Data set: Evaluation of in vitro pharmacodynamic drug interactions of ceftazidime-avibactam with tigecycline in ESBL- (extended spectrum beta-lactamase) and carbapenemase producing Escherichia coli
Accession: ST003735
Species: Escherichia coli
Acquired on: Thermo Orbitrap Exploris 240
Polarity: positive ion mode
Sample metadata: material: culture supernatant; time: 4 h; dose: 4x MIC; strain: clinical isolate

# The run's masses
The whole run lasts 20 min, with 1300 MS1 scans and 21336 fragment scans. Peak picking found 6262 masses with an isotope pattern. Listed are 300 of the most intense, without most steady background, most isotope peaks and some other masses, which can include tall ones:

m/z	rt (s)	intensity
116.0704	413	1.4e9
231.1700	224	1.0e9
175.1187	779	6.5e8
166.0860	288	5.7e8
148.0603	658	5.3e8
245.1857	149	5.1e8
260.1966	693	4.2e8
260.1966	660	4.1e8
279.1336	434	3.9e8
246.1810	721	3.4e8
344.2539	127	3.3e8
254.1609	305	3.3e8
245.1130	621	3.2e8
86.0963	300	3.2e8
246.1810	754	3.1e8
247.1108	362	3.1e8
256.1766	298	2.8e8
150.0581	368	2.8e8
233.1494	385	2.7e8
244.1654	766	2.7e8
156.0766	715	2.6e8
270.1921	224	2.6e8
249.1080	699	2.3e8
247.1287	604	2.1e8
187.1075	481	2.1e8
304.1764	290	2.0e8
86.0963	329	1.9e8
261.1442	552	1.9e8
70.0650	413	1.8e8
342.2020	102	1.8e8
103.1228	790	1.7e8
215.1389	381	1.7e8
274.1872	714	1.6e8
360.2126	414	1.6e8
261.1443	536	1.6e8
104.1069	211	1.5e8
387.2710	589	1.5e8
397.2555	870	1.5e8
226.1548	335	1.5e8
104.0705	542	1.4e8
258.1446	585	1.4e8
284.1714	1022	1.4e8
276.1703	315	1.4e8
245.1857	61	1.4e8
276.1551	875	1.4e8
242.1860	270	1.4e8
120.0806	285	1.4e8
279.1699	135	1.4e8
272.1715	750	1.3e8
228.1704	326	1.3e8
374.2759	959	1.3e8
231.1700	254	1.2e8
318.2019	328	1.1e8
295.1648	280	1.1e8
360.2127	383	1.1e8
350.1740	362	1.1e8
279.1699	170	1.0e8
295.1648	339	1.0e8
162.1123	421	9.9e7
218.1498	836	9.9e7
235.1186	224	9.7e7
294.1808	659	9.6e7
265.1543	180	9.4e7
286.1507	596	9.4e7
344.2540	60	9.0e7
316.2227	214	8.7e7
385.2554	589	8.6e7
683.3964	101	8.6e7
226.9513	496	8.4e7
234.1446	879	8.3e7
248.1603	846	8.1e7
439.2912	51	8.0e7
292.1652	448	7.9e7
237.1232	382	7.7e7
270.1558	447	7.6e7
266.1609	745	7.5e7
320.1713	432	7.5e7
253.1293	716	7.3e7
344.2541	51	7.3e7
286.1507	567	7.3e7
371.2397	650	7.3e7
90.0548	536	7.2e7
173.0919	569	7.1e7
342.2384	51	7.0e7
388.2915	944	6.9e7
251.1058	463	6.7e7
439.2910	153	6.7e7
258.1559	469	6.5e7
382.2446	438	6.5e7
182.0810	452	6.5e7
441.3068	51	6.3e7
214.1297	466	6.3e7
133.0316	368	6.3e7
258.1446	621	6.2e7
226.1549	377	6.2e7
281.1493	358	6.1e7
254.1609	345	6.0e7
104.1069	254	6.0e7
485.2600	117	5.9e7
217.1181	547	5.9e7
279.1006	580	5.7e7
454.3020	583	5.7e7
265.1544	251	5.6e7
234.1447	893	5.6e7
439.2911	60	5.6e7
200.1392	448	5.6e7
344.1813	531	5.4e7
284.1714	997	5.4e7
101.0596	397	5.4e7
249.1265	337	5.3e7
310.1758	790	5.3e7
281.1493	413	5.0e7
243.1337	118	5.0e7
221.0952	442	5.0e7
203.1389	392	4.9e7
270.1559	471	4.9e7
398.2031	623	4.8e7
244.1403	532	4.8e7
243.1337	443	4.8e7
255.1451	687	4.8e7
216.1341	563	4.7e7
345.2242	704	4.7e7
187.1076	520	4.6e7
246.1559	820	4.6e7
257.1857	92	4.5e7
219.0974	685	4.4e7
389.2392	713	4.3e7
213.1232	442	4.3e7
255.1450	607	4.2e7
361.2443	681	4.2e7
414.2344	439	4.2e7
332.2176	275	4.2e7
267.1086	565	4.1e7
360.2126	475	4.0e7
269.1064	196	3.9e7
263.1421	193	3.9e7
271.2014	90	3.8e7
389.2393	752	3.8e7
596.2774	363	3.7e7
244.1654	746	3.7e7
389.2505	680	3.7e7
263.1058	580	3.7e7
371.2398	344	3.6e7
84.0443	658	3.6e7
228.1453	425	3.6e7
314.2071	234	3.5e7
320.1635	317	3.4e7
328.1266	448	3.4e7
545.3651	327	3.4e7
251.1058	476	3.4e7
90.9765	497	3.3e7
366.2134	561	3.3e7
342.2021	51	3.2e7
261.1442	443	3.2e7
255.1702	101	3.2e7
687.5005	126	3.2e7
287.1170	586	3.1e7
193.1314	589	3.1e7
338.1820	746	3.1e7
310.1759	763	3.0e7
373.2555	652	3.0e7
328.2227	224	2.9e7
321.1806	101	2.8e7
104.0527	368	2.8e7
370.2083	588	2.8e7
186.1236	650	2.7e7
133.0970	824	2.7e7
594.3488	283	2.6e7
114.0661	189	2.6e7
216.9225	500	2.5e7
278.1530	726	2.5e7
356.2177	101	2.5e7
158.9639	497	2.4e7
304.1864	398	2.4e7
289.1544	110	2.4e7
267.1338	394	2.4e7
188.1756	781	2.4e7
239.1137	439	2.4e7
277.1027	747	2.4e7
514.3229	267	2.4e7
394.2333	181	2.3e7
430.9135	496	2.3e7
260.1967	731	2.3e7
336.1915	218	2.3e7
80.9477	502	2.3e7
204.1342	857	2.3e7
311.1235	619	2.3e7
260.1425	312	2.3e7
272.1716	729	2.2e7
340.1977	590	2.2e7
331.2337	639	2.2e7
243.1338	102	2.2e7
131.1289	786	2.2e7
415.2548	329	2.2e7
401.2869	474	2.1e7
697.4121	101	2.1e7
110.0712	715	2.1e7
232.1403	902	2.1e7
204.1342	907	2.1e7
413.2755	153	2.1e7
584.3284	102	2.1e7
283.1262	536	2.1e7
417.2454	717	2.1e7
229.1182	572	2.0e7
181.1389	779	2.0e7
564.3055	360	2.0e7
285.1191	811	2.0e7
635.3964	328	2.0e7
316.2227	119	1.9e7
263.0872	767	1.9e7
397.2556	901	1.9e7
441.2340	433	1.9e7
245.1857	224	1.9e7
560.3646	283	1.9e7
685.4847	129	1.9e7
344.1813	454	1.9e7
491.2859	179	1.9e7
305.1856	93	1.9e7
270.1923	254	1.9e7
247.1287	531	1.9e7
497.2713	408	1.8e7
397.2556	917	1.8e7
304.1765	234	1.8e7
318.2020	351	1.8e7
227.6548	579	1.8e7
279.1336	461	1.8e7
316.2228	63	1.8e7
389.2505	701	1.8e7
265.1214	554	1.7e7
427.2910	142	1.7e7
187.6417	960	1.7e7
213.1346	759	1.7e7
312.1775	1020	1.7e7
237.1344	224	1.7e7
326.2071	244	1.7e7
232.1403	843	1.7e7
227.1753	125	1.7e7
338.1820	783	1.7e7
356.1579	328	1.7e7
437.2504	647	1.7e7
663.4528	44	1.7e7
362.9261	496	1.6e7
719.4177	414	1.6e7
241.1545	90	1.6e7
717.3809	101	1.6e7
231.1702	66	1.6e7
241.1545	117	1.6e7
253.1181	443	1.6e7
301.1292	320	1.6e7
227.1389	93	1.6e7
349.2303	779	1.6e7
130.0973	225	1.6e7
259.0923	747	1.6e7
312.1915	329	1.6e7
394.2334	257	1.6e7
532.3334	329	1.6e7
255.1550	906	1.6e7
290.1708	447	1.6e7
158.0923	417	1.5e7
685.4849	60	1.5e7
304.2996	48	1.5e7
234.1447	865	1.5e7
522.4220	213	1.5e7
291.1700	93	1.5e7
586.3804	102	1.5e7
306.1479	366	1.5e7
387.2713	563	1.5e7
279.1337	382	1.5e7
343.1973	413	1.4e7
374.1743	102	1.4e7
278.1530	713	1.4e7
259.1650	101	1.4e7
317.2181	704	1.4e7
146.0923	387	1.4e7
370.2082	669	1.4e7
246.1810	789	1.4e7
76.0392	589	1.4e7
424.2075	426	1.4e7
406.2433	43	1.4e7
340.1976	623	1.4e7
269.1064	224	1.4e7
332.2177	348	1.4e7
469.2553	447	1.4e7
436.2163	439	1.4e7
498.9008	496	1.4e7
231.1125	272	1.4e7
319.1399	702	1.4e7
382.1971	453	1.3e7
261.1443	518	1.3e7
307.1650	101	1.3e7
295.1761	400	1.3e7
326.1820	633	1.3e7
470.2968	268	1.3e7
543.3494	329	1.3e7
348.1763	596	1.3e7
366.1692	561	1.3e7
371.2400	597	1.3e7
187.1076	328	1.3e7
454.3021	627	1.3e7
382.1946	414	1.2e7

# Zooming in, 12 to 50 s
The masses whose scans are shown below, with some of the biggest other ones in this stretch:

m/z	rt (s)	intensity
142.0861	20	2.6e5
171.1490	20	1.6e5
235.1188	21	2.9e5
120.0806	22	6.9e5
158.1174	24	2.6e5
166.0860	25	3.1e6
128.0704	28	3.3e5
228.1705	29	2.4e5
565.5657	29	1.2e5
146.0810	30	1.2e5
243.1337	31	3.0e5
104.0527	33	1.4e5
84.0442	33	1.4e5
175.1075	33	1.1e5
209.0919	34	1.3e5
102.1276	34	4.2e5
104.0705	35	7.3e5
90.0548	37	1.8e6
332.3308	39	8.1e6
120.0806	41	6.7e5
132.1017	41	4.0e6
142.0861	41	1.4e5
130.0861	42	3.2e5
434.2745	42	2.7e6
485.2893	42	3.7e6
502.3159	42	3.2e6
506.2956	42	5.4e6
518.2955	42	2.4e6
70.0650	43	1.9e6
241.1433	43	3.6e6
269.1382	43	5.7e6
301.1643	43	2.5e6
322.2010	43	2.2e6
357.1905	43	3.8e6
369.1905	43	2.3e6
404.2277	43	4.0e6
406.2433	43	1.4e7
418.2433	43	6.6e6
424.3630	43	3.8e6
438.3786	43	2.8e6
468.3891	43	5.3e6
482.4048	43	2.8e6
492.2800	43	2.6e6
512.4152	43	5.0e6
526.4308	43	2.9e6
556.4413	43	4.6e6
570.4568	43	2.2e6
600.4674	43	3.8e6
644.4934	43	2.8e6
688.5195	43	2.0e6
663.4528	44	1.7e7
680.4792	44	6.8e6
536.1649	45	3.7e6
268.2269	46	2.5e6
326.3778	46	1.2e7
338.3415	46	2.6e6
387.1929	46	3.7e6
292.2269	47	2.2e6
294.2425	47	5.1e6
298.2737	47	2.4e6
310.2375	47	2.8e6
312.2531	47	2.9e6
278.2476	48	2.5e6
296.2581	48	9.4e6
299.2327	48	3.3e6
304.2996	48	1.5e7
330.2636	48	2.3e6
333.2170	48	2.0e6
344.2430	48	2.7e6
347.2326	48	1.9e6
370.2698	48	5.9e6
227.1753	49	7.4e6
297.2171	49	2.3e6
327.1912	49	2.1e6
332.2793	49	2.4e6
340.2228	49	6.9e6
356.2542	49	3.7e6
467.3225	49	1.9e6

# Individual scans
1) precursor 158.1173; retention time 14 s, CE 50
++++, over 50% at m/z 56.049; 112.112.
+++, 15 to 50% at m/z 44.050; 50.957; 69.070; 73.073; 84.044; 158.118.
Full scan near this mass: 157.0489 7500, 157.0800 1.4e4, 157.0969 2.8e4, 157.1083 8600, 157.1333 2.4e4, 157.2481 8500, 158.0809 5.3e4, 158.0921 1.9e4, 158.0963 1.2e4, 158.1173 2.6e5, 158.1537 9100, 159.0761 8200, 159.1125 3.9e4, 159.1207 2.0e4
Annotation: Ion C8H16NO2+, likely [M+H]+ of C8H15NO2; structure open.
Peak formulas, by exact mass:
44.050 C2H6N+
56.049 C3H6N+
69.070 C5H9+
84.044 C4H6NO+
112.112 C7H14N+
158.118 C8H16NO2+ precursor

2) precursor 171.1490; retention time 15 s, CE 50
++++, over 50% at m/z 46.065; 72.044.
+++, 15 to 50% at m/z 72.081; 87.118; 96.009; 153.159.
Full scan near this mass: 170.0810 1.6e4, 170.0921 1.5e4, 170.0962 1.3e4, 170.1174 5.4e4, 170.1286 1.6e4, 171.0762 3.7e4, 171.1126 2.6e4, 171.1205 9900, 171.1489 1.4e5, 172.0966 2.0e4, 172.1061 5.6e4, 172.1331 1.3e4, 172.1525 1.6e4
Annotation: The ion is C9H19N2O+.
Peak formulas, by exact mass:
46.065 C2H8N+
72.044 C3H6NO+
72.081 C4H10N+
87.118 C6H15+

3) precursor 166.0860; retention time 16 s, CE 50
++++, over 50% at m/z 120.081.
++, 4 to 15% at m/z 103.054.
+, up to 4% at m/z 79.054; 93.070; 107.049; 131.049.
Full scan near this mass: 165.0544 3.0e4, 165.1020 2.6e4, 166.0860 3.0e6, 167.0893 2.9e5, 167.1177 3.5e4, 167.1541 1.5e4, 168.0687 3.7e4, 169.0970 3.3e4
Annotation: [M+H]+, C9H11NO2, c1ccc(CC(N)C(=O)O)cc1, Phenylalanine [level 2] Stereochemistry is not determined.
Peak formulas, by exact mass:
79.054 C6H7+
93.070 C7H9+
103.054 C8H7+
107.049 C7H7O+
120.081 C8H10N+
131.049 C9H7O+

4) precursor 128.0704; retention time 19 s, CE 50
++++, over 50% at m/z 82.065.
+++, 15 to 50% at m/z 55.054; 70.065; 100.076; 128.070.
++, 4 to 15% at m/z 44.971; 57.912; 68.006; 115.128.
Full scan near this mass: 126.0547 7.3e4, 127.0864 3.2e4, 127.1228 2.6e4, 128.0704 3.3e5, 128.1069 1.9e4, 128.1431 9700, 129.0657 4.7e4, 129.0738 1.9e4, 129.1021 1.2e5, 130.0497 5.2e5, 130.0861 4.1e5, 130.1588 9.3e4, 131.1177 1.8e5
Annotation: The ion is C6H10NO2+.
Peak formulas, by exact mass:
55.054 C4H7+
70.065 C4H8N+
82.065 C5H8N+
100.076 C5H10NO+
128.070 C6H10NO2+ precursor

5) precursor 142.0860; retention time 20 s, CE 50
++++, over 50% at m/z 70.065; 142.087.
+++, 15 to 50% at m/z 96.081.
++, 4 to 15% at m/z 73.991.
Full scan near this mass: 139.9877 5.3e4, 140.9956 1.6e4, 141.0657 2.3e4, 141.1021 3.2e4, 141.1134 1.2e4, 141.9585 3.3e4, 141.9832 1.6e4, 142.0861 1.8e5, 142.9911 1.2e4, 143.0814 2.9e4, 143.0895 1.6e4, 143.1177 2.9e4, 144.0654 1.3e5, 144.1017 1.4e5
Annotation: The ion is C7H12NO2+.
Peak formulas, by exact mass:
70.065 C4H8N+
96.081 C6H10N+
142.087 C7H12NO2+ precursor

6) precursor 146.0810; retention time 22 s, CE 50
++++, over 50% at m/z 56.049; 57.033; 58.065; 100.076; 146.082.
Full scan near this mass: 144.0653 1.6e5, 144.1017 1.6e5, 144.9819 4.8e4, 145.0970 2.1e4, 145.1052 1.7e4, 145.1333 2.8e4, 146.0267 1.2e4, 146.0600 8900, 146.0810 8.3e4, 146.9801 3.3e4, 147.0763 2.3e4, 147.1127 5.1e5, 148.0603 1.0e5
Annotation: Ion C6H12NO3+, likely [M+H]+ of C6H11NO3; structure open.
Candidates for C6H11NO3 [M+H]+, with the chance of each:
0.07 2-amino-3-methyl-4-oxopentanoic acid, CC(=O)C(C)C(N)C(=O)O
0.04 NC1COC2C(O)COC12
0.89 not listed
Peak formulas, by exact mass:
56.049 C3H6N+
57.033 C3H5O+
58.065 C3H8N+
100.076 C5H10NO+
146.082 C6H12NO3+ precursor

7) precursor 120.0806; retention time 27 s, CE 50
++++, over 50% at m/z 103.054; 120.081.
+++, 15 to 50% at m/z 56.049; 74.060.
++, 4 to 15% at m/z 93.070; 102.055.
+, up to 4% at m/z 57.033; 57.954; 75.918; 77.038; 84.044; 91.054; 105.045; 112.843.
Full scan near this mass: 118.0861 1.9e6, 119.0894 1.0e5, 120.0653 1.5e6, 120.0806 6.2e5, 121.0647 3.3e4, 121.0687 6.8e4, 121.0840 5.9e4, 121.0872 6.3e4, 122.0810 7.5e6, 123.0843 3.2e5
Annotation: The ion is C8H10N+. Possibly formed in the source.
Peak formulas, by exact mass:
56.049 C3H6N+
77.038 C6H5+
91.054 C7H7+
93.070 C7H9+
103.054 C8H7+
120.081 C8H10N+ precursor

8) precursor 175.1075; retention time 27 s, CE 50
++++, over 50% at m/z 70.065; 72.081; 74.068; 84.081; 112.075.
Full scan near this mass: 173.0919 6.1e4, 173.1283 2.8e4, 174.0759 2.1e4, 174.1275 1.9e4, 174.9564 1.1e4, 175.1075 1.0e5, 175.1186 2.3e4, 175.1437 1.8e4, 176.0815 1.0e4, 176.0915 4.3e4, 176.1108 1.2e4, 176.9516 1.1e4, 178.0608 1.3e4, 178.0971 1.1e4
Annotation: The ion is C7H15N2O3+.
Candidates for C7H14N2O3 [M+H]+, with the chance of each:
0.14 N-epsilon-Formyl-L-lysine, NC(CCCCNC=O)C(=O)O
0.86 not listed
Peak formulas, by exact mass:
70.065 C4H8N+
72.081 C4H10N+
84.081 C5H10N+
112.075 C6H10NO+

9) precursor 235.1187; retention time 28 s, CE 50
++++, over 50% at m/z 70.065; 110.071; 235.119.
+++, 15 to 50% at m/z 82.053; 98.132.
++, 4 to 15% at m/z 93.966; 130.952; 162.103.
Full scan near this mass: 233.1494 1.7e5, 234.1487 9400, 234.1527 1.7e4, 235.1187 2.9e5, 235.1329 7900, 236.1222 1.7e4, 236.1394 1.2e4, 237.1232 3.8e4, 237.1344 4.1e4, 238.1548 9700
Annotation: The ion is C11H15N4O2+. Class: Carboxylic acids and derivatives.
Peak formulas, by exact mass:
70.065 C4H8N+
110.071 C5H8N3+
235.119 C11H15N4O2+ precursor

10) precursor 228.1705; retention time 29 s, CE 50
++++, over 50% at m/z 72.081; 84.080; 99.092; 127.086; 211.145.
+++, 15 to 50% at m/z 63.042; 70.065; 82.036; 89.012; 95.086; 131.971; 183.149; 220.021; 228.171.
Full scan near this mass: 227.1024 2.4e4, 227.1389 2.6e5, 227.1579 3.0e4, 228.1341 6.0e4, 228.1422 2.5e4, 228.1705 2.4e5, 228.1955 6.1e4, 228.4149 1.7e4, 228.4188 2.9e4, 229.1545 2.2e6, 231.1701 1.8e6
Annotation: The ion is C11H22N3O2+.
Peak formulas, by exact mass:
70.065 C4H8N+
72.081 C4H10N+
84.080 C5H10N+
95.086 C7H11+
99.092 C5H11N2+
127.086 C6H11N2O+
183.149 C10H19N2O+
211.145 C11H19N2O2+
228.171 C11H22N3O2+ precursor

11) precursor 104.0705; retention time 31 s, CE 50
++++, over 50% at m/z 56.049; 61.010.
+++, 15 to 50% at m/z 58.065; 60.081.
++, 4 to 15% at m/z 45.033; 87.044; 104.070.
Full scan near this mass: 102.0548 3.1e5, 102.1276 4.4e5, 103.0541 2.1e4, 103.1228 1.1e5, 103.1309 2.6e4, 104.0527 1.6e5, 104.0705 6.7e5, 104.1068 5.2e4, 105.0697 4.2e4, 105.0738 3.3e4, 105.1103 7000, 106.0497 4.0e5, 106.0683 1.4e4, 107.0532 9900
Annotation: Ion C4H10NO2+, likely [M+H]+ of C4H9NO2; structure open.
Peak formulas, by exact mass:
45.033 C2H5O+
56.049 C3H6N+
58.065 C3H8N+
60.081 C3H10N+
87.044 C4H7O2+
104.070 C4H10NO2+ precursor

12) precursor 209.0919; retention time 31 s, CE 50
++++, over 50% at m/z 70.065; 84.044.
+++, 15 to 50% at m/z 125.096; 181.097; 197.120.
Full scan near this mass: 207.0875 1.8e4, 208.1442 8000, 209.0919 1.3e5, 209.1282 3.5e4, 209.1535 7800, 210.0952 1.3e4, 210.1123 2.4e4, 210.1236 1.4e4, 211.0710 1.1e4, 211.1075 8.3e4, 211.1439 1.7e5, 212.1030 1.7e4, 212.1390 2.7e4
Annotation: The ion is C10H13N2O3+.
Candidates for C10H14N2O4 [M+H-H2O]+, with the chance of each:
0.15 PyroGlu-Pro, O=C1CCC(C(=O)N2CCCC2C(=O)O)N1
0.85 not listed
Peak formulas, by exact mass:
70.065 C4H8N+
84.044 C4H6NO+
125.096 C8H13O+
181.097 C9H13N2O2+

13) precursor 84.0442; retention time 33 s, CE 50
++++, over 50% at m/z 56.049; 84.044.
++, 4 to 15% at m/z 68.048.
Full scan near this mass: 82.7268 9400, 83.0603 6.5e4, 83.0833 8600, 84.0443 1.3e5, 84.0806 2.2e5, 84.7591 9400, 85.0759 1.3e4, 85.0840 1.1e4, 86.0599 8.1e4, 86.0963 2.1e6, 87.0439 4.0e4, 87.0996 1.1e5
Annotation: The ion is C4H6NO+.
Peak formulas, by exact mass:
56.049 C3H6N+
84.044 C4H6NO+ precursor

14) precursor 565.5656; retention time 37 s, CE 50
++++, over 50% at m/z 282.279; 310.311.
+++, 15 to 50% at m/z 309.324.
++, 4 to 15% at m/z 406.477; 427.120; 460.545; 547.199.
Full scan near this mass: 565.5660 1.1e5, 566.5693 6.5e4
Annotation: Ion C36H73N2O2+, likely [M+H]+ of C36H72N2O2; structure open.
Peak formulas, by exact mass:
282.279 C18H36NO+
310.311 C20H40NO+

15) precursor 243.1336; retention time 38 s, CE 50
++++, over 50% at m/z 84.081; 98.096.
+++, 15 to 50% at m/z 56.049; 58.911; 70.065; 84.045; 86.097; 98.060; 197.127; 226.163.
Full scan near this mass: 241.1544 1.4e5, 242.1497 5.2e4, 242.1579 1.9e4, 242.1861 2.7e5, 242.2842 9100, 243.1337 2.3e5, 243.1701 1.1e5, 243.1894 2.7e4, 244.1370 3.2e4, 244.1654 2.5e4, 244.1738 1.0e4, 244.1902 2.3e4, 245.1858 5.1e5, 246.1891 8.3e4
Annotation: The ion is C11H19N2O4+.
Peak formulas, by exact mass:
56.049 C3H6N+
70.065 C4H8N+
84.045 C4H6NO+
84.081 C5H10N+
86.097 C5H12N+
98.060 C5H8NO+
98.096 C6H12N+

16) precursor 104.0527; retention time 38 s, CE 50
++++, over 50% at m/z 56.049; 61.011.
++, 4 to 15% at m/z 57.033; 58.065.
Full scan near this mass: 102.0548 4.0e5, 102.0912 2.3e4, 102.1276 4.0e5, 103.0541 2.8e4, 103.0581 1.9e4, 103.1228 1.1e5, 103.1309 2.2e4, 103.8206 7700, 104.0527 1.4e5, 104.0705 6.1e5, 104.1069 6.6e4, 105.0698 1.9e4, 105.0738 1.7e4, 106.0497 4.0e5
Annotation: The ion is C4H10NS+. Possibly formed in the source.
Peak formulas, by exact mass:
56.049 C3H6N+
58.065 C3H8N+
61.011 C2H5S+

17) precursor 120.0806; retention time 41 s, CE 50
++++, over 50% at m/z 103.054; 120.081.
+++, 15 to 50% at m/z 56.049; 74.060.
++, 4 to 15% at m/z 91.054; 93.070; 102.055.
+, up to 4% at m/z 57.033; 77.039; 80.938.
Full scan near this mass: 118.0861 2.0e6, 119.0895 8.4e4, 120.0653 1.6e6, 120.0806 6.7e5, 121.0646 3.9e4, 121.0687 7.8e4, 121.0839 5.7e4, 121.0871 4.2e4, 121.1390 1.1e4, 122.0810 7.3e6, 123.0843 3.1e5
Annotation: The ion is C8H10N+. Possibly formed in the source.
Peak formulas, by exact mass:
56.049 C3H6N+
77.039 C6H5+
91.054 C7H7+
93.070 C7H9+
103.054 C8H7+
120.081 C8H10N+ precursor

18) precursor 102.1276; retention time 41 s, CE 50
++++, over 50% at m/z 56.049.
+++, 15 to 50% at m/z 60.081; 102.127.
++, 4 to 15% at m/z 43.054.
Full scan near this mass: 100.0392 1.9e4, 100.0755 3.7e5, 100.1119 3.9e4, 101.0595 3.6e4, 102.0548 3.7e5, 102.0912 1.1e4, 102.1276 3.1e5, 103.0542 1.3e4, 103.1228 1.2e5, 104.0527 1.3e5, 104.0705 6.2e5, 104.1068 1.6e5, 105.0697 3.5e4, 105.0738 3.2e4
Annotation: Ion C6H16N+, likely [M+H]+ of C6H15N; structure open. The spectrum may be mixed.

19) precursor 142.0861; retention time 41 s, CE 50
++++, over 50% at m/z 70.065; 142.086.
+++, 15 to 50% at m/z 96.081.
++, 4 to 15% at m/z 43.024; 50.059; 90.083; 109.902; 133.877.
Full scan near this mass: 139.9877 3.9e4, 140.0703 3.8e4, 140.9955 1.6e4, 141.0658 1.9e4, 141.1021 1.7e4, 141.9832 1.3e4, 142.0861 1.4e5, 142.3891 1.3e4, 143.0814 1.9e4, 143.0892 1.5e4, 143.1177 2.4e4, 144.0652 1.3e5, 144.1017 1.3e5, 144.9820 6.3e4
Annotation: The ion is C7H12NO2+.
Peak formulas, by exact mass:
70.065 C4H8N+
96.081 C6H10N+
142.086 C7H12NO2+ precursor

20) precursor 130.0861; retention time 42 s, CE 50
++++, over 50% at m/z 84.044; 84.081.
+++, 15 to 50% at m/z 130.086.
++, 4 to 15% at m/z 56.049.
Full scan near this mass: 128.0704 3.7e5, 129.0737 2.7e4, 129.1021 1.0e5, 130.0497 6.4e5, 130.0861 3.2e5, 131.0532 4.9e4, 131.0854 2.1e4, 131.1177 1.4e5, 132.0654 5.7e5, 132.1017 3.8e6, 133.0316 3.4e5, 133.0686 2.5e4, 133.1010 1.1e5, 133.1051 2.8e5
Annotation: The ion is C6H12NO2+. Possibly formed in the source.
Peak formulas, by exact mass:
56.049 C3H6N+
84.044 C4H6NO+
84.081 C5H10N+
130.086 C6H12NO2+ precursor

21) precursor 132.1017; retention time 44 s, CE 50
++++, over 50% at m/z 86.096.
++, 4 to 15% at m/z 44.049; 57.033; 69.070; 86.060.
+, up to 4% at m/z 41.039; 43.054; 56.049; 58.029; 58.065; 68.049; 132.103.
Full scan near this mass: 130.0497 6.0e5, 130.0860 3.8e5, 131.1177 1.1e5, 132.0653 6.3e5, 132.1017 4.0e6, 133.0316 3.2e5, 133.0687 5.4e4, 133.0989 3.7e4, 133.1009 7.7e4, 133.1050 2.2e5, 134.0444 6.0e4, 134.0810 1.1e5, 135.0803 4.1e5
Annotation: [M+H]+ of C6H13NO2. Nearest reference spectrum Leucine, C(N)(CC(C)C)C(=O)O; the fit is partial, so an isomer is as likely. Could also be Norleucine (CCCCC(N)C(=O)O).
Peak formulas, by exact mass:
41.039 C3H5+
43.054 C3H7+
44.049 C2H6N+
69.070 C5H9+
86.096 C5H12N+
132.103 C6H14NO2+ precursor

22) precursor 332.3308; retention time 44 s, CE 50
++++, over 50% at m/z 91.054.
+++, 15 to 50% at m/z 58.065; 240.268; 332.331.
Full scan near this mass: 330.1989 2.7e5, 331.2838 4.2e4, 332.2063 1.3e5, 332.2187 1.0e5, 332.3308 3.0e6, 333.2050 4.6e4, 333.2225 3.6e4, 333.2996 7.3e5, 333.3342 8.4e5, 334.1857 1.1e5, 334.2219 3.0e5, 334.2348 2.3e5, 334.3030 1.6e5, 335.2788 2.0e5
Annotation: The ion is C23H42N+.
Peak formulas, by exact mass:
58.065 C3H8N+
91.054 C7H7+
240.268 C16H34N+
332.331 C23H42N+ precursor

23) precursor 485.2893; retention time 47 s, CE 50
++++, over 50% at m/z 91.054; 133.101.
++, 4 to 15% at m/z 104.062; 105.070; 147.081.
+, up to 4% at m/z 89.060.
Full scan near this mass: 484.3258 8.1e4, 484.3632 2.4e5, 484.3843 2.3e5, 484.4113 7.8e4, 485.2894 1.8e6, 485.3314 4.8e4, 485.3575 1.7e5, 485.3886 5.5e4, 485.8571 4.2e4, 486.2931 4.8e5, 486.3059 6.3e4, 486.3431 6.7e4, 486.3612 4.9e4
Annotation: [M+H]+ of C29H40O6, probably CCCc1ccc(C2OC(C(O)CO)C3OC(c4ccc(CCC)cc4)OC(CCC)C3O2)cc1.
Candidates for C29H40O6 [M+H]+, with the chance of each:
0.87 CCCc1ccc(C2OC(C(O)CO)C3OC(c4ccc(CCC)cc4)OC(CCC)C3O2)cc1
0.13 not listed
Peak formulas, by exact mass:
91.054 C7H7+ benzyl/tropylium
105.070 C8H9+
133.101 C10H13+
147.081 C10H11O+

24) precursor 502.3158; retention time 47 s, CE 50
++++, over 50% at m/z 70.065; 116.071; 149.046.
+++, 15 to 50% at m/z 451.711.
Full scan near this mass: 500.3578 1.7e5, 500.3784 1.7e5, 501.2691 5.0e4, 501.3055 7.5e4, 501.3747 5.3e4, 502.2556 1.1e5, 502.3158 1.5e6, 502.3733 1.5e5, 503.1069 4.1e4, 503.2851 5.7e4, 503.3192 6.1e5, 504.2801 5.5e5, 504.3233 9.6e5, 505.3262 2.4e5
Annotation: Elutes with scan 23, and the two masses fit one molecule, C29H40O6, as [M+H]+ there and [M+NH4]+ here. The ion is then C29H44NO6+.
Peak formulas, by exact mass:
70.065 C4H8N+
116.071 C5H10NO2+

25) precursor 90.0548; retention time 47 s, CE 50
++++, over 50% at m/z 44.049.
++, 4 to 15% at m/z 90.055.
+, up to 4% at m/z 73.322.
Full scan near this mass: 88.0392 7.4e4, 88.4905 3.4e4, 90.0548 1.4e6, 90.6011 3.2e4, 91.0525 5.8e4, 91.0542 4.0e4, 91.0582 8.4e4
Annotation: The ion is C3H8NO2+. Class: Carboxylic acids and derivatives. Possibly formed in the source.
Peak formulas, by exact mass:
44.049 C2H6N+
90.055 C3H8NO2+ precursor

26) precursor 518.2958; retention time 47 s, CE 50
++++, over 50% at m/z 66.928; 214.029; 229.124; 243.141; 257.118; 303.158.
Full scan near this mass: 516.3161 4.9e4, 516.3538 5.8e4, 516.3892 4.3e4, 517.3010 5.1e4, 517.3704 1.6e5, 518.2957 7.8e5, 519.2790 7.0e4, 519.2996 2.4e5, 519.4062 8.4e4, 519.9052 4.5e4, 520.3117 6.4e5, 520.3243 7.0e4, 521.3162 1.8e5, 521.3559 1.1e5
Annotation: Ion formula probably C25H44NO10+. A better scan would help confirm this.

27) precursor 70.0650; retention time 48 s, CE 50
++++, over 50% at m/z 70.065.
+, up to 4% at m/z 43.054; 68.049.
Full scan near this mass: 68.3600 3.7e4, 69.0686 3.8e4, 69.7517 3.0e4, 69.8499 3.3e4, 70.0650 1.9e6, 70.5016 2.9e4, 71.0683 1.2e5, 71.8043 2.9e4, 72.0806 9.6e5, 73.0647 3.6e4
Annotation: The ion is C4H8N+. Possibly formed in the source.
Peak formulas, by exact mass:
43.054 C3H7+
70.065 C4H8N+ precursor

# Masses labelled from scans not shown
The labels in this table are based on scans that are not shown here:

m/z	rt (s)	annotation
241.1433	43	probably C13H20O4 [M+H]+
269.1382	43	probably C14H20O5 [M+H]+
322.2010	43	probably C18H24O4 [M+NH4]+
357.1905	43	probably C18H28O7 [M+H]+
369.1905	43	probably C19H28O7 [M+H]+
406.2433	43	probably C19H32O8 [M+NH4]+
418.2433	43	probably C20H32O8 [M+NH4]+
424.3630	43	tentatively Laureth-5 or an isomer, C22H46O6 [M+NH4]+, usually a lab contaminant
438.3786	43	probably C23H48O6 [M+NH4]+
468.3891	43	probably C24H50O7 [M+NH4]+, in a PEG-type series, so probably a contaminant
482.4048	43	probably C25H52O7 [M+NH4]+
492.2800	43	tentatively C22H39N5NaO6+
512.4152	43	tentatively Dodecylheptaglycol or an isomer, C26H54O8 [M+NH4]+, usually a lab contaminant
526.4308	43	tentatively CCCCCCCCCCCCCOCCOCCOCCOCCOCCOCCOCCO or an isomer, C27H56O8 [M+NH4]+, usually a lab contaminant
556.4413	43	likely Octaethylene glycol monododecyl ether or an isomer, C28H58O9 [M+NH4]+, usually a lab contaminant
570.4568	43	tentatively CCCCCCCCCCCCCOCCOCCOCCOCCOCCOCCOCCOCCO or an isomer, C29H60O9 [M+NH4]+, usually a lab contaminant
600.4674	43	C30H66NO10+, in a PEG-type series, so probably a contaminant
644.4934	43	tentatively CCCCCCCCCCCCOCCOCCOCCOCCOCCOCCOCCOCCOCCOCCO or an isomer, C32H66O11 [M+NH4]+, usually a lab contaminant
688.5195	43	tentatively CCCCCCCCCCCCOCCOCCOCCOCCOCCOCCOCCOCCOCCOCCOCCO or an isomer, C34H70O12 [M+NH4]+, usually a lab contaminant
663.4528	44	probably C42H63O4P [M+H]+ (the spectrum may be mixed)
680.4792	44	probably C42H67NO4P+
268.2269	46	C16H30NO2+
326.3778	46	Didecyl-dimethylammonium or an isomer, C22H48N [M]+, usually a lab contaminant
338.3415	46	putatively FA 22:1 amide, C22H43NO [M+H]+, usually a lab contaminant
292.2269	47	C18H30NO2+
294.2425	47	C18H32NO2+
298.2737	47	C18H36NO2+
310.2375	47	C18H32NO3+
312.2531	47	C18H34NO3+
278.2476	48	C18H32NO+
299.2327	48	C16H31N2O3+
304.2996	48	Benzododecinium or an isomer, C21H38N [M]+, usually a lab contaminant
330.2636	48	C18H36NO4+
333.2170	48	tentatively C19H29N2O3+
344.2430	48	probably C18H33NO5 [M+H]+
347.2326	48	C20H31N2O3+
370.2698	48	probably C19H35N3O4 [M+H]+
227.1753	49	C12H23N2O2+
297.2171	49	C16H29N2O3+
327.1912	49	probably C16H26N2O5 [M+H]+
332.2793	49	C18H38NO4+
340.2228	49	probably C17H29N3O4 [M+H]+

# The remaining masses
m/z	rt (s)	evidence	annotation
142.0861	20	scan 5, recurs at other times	C7H12NO2+ (perhaps background, or a peak's tail)
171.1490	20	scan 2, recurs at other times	C9H19N2O+ (perhaps background, or a peak's tail)
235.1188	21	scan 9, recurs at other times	C11H15N4O2+ (perhaps background, or a peak's tail)
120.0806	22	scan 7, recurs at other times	C8H10N+ (perhaps background, or a peak's tail)
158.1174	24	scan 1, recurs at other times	probably C8H15NO2 [M+H]+ (perhaps background, or a peak's tail)
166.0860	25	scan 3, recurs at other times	putatively Phenylalanine, C9H11NO2 [M+H]+ (perhaps background, or a peak's tail)
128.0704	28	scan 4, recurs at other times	C6H10NO2+ (perhaps background, or a peak's tail)
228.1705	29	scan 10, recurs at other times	C11H22N3O2+ (perhaps background, or a peak's tail)
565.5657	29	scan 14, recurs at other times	probably C36H72N2O2 [M+H]+ (perhaps background, or a peak's tail)
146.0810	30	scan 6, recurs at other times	probably C6H11NO3 [M+H]+ (perhaps background, or a peak's tail)
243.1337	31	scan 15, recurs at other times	C11H19N2O4+ (perhaps background, or a peak's tail)
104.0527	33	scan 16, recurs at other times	C4H10NS+ (perhaps background, or a peak's tail)
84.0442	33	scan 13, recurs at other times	C4H6NO+ (perhaps background, or a peak's tail)
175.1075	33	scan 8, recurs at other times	C7H15N2O3+ (perhaps background, or a peak's tail)
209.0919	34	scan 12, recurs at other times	C10H13N2O3+ (perhaps background, or a peak's tail)
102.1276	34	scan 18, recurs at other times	probably C6H15N [M+H]+ (the spectrum may be mixed) (perhaps background, or a peak's tail)
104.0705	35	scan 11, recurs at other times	probably C4H9NO2 [M+H]+ (perhaps background, or a peak's tail)
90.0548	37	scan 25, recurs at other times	C3H8NO2+ (perhaps background, or a peak's tail)
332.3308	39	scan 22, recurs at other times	C23H42N+ (perhaps background, or a peak's tail)
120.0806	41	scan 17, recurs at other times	C8H10N+ (perhaps background, or a peak's tail)
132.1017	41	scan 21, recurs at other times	tentatively Leucine or an isomer, C6H13NO2 [M+H]+ (perhaps background, or a peak's tail)
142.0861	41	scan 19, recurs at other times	C7H12NO2+ (perhaps background, or a peak's tail)
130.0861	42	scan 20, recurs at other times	C6H12NO2+ (perhaps background, or a peak's tail)
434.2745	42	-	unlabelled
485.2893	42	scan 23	likely CCCc1ccc(C2OC(C(O)CO)C3OC(c4ccc(CCC)cc4)OC(CCC)C3O2)cc1, C29H40O6 [M+H]+
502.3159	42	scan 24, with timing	probably [M+NH4]+ of the molecule that gives 485.2893 (C29H40O6)
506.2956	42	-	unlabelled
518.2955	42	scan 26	tentatively C25H44NO10+
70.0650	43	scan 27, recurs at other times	C4H8N+ (perhaps background, or a peak's tail)
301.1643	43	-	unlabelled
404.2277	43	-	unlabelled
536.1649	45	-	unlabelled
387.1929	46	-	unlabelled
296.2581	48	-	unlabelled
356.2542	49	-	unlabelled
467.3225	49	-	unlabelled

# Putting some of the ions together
- At 42 s, 2 masses probably come from one molecule, likely CCCc1ccc(C2OC(C(O)CO)C3OC(c4ccc(CCC)cc4)OC(CCC)C3O2)cc1 (C29H40O6): 485.2893 [M+H]+ and 502.3159 [M+NH4]+.